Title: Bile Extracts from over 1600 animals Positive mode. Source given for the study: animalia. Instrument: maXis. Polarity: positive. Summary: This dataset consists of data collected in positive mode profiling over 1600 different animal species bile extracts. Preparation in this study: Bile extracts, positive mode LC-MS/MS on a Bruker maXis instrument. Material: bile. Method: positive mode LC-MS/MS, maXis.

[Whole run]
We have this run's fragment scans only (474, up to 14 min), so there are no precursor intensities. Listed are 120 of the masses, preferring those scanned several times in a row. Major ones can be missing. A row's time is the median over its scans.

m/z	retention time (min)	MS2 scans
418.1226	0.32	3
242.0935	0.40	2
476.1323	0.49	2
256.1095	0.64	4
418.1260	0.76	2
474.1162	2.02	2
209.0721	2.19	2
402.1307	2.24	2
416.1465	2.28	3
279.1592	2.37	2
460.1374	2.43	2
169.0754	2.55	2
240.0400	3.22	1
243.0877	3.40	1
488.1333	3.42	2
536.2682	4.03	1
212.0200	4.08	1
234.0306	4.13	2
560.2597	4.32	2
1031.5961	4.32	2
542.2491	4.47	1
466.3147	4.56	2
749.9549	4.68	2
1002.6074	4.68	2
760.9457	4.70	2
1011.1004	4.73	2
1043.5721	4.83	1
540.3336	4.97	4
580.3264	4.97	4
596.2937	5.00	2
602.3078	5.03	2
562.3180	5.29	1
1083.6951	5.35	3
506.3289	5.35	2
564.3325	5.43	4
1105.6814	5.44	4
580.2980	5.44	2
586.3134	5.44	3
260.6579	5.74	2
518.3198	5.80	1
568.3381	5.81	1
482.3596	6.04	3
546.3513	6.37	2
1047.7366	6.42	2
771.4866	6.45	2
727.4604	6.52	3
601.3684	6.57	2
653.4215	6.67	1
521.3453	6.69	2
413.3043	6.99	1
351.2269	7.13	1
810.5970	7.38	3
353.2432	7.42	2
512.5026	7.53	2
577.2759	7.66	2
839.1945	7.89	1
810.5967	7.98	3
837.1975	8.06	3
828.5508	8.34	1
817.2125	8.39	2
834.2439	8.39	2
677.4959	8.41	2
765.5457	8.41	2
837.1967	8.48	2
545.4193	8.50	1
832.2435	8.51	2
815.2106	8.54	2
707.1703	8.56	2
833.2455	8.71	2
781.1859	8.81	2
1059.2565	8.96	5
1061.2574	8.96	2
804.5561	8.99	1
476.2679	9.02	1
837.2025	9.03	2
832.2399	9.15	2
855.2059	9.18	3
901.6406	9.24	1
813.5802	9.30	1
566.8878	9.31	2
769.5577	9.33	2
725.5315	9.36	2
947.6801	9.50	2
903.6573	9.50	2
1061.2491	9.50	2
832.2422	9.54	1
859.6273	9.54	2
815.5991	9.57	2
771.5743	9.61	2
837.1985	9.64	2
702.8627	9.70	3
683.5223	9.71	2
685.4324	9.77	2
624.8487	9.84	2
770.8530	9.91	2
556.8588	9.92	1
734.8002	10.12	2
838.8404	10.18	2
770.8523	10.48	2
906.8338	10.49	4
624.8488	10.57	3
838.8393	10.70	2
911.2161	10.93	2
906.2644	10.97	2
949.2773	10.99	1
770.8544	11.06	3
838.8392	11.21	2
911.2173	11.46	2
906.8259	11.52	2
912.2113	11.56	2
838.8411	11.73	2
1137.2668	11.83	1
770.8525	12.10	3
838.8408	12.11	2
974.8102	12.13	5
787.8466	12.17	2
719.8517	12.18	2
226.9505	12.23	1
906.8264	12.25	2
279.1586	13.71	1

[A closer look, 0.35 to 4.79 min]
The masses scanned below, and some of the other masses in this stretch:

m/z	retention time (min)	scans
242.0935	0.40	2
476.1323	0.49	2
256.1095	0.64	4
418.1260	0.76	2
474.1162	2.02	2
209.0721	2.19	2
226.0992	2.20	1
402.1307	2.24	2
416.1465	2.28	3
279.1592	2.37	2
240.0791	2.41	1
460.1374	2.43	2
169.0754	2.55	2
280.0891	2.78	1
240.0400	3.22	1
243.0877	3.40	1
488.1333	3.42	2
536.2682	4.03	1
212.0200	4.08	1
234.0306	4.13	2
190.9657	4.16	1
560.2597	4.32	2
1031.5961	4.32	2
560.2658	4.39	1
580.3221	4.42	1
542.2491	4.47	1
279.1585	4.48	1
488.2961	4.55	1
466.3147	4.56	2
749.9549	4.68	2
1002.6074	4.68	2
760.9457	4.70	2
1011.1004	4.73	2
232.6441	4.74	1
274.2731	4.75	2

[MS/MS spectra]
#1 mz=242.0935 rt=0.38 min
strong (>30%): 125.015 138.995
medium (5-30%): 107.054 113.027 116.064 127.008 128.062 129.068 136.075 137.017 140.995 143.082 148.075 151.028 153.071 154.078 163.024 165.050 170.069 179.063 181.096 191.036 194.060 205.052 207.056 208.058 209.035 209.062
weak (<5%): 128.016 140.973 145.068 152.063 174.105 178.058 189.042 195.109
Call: Formula candidates: C12H17ClNO2+ 0.14. Losses from the precursor: H2O + NH3 to 207.056.

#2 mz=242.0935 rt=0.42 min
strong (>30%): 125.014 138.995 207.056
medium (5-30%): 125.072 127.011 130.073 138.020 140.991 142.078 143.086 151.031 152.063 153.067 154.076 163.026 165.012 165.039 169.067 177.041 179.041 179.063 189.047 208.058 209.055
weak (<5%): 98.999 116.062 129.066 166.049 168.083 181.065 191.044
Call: Ion C12H17ClNO2+, likely [M+NH4]+ of C12H13ClO2; structure open. Estimated probability 0.75.
Peak formulas, by exact mass:
  207.056 C12H12ClO+ (H2O + NH3 lost)
  189.047 C12H10Cl+ (2 H2O + NH3 lost)
  179.063 C11H12Cl+ (CH5NO2 lost)
  153.067 C6H14ClO2+ (C6H3N lost)
  151.031 C9H8Cl+ (C3H9NO2 lost)
  143.086 C11H11+
  138.995 C7H4ClO+
  125.014 C7H6Cl+
  98.999 C5H4Cl+
Ranked candidates for C12H13ClO2 [M+NH4]+:
  2-(2-chlorophenyl)-2-hydroxycyclohexan-1-one, O=C1CCCCC1(O)c1ccccc1Cl, p=48%
  other, p=52%

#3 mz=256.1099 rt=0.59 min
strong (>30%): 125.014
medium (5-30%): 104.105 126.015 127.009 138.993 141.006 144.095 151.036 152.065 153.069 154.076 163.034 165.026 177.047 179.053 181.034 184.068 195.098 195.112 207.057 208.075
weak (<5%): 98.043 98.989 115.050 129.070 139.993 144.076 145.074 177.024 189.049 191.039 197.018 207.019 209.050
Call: Ion formula probably C13H19ClNO2+.

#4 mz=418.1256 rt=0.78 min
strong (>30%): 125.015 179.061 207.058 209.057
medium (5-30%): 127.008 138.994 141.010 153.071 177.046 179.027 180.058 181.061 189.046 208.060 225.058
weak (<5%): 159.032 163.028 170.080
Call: Formula candidates: C20H24N3O3S2+ 0.14; C16H24N3O8S+ 0.09.

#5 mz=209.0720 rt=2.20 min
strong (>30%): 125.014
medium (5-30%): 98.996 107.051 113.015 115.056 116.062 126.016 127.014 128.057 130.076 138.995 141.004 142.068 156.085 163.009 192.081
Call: Ion C12H14ClO+, likely [M+H]+ of C12H13ClO; structure open. A better scan would help confirm this. Estimated probability 0.76.
Peak formulas, by exact mass:
  138.995 C7H4ClO+ (C5H10 lost)
  125.014 C7H6Cl+ (C5H8O lost)
  113.015 C6H6Cl+ (C6H8O lost)
Ranked candidates for C12H13ClO [M+H]+:
  (2-chlorophenyl)-cyclopentylmethanone, O=C(c1ccccc1Cl)C1CCCC1, p=15%
  (4-chlorophenyl)-cyclopentylmethanone, O=C(c1ccc(Cl)cc1)C1CCCC1, p=5%
  other, p=80%

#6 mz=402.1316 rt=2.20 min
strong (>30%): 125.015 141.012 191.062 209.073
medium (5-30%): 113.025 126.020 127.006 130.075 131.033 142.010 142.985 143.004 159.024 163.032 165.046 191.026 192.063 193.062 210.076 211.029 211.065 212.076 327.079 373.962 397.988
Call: Ion formula probably C18H25ClNO7+. Estimated probability 0.61.
Peak formulas, by exact mass:
  212.076 C6H14NO7+
  211.029 C14H8Cl+
  209.073 C12H14ClO+
  193.062 C8H14ClO3+
  191.062 C12H12Cl+
  191.026 C11H8ClO+
  165.046 C10H10Cl+
  163.032 C10H8Cl+
  131.033 C5H7O4+
  125.015 C7H6Cl+

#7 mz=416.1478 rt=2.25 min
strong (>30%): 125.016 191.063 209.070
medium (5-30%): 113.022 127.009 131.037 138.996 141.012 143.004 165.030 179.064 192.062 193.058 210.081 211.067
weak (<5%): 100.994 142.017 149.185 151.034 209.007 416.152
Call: Formula candidates: C17H26N3O7S+ 0.10.

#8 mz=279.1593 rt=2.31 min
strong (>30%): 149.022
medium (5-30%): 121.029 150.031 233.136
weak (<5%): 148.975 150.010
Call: Ion C16H23O4+, likely [M+H]+ of C16H22O4; structure open. Estimated probability 0.99. Class: Benzene and substituted derivatives.
Peak formulas, by exact mass:
  149.022 C8H5O3+
  121.029 C7H5O2+

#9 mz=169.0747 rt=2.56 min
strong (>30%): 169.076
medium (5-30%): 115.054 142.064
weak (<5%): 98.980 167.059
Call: Tentatively Norharman, c1ccc2c(c1)[nH]c1cnccc12 (C11H8N2, [M+H]+). Estimated probability 0.58. Class: Indoles and derivatives. A better scan would help confirm this.
Peak formulas, by exact mass:
  169.076 C11H9N2+ (precursor)
  142.064 C10H8N+ (HCN lost)
  115.054 C9H7+ (C2H2N2 lost)
Ranked candidates for C11H8N2 [M+H]+:
  Norharman, c1ccc2c(c1)[nH]c1cnccc12, p=58%
  Carboline, c1ccc2c(c1)[nH]c1ncccc12, p=4%
  other, p=38%

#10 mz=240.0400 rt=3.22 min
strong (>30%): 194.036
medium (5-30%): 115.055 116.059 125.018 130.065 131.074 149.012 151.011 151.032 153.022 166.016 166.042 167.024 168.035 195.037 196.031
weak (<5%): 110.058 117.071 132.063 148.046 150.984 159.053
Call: Formula candidates: C11H11ClNO3+ 0.16.

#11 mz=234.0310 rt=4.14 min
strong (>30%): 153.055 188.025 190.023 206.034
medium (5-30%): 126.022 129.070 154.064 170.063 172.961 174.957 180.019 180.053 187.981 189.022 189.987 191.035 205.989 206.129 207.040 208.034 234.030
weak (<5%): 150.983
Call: Losses from the precursor: CH2O2 to 188.025. Low-mass fragments fit 129.070 C10H9+.

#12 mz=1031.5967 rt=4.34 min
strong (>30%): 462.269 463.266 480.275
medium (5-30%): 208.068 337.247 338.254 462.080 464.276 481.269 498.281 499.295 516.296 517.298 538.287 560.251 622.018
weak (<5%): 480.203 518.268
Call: Composition C52H91N2O14S2+; not identified further. A better scan would help confirm this. Estimated probability 0.93.
Peak formulas, by exact mass:
  464.276 C29H38NO4+
  338.254 C16H36NO6+
  337.247 C19H33N2O3+

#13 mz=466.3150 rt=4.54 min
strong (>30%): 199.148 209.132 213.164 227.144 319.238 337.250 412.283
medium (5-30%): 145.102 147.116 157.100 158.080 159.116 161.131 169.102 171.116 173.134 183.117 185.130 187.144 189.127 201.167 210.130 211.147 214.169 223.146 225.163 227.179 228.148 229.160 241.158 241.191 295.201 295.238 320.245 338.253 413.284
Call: [M+H]+, C26H43NO6, CC(CCC(=O)NCC(=O)O)C1CCC2C3C(O)CC4CC(O)CCC4(C)C3CC(O)C12C, glycocholic acid [level 2]. Compound class: Steroids and steroid derivatives.
Peak formulas, by exact mass:
  412.283 C26H38NO3+ (3 H2O lost)
  337.250 C24H33O+
  320.245 C16H34NO5+
  229.160 C16H21O+
  227.179 C17H23+
  227.144 C16H19O+
  225.163 C17H21+
  223.146 C17H19+
  213.164 C16H21+
  211.147 C16H19+
  209.132 C16H17+
  199.148 C15H19+
  183.117 C14H15+
  171.116 C13H15+
  169.102 C13H13+
  161.131 C12H17+
  159.116 C12H15+
  158.080 C7H12NO3+ from *C(C)CCC(=O)NCC(=O)O
  157.100 C12H13+
  147.116 C11H15+
  145.102 C11H13+

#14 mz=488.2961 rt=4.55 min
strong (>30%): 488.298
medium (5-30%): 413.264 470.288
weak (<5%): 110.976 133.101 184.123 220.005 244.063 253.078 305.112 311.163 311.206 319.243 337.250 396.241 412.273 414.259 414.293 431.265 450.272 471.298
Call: Elutes with scan 13, and together they fit one molecule, C26H43NO6, as [M+H]+ there and [M+Na]+ here. Likely glycocholic acid, CC(CCC(=O)NCC(=O)O)C1CCC2C3C(O)CC4CC(O)CCC4(C)C3CC(O)C12C or a close isomer (C26H43NO6, [M+Na]+). Estimated probability 0.82. Class: Steroids and steroid derivatives.
Peak formulas, by exact mass:
  488.298 C26H43NNaO6+ (precursor)
  470.288 C26H41NNaO5+ (H2O lost)
  414.259 C23H37NNaO4+ (C3H6O2 lost)
  413.264 C24H38NaO4+ (C2H5NO2 lost)
  319.243 C24H31+
  311.163 C18H24NaO3+
  133.101 C10H13+
Ranked candidates for C26H43NO6 [M+Na]+:
  glycocholic acid, CC(CCC(=O)NCC(=O)O)C1CCC2C3C(O)CC4CC(O)CCC4(C)C3CC(O)C12C, p=28%
  CC(CCC(=O)NCC(=O)O)C1CCC2C3(O)CCC4CC(O)CCC4(C)C3CC(O)C12C, p=7%
  glycohyocholic acid, CC(CCC(=O)NCC(=O)O)C1CCC2C3C(O)C(O)C4CC(O)CCC4(C)C3CCC12C, p=5%
  CC(CCC(=O)NCC(=O)O)C1CCC2C3CC(O)C4CC(O)CCC4(C)C3CC(O)C12C, p=5%
  other, p=55%

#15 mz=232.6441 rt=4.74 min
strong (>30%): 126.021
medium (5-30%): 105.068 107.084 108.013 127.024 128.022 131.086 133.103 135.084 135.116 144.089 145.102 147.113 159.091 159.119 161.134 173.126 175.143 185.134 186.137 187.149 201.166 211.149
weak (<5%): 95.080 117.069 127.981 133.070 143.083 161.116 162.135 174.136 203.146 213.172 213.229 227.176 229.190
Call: Unassigned.

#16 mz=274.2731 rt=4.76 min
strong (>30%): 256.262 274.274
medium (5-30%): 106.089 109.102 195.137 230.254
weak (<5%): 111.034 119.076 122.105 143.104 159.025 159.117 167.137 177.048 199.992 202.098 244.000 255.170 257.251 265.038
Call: Composition C16H36NO2+; not identified further.

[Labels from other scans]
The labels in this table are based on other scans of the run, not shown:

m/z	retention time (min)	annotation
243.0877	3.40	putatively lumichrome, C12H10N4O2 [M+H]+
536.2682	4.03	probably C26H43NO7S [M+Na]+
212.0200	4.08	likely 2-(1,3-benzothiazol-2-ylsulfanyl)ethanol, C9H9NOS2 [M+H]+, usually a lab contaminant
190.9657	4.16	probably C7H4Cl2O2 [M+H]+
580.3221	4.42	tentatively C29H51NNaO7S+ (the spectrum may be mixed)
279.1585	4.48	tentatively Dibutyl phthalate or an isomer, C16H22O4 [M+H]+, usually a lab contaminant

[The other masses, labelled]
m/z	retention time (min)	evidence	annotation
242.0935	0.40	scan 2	probably C12H13ClO2 [M+NH4]+
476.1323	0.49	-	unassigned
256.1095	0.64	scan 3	tentatively C13H19ClNO2+
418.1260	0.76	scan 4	unassigned
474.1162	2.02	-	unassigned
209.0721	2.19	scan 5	probably C12H13ClO [M+H]+
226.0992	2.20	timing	probably [M+NH4]+ of the molecule that gives 209.0721 (C12H13ClO)
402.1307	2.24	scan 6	tentatively C18H25ClNO7+
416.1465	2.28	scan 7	unassigned
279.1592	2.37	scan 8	probably C16H22O4 [M+H]+
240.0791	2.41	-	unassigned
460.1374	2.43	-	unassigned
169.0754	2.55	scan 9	tentatively Norharman, C11H8N2 [M+H]+
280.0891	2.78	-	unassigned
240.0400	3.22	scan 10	unassigned
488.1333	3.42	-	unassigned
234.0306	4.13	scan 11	unassigned
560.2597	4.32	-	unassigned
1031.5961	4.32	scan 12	probably C52H91N2O14S2+
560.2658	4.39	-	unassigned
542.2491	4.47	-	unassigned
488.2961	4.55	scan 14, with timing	probably [M+Na]+ of the molecule that gives 466.3147 (putatively glycocholic acid)
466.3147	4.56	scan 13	putatively glycocholic acid, C26H43NO6 [M+H]+
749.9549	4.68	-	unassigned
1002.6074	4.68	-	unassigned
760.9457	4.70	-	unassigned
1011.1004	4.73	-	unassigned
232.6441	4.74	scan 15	unassigned
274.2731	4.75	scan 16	probably C16H36NO2+

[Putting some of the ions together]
- At 2.19 min, 2 masses probably come from one molecule, C12H13ClO: 209.0721 [M+H]+ and 226.0992 [M+NH4]+.
- At 4.56 min, 2 masses probably come from one molecule, putatively glycocholic acid (C26H43NO6): 466.3147 [M+H]+ and 488.2961 [M+Na]+.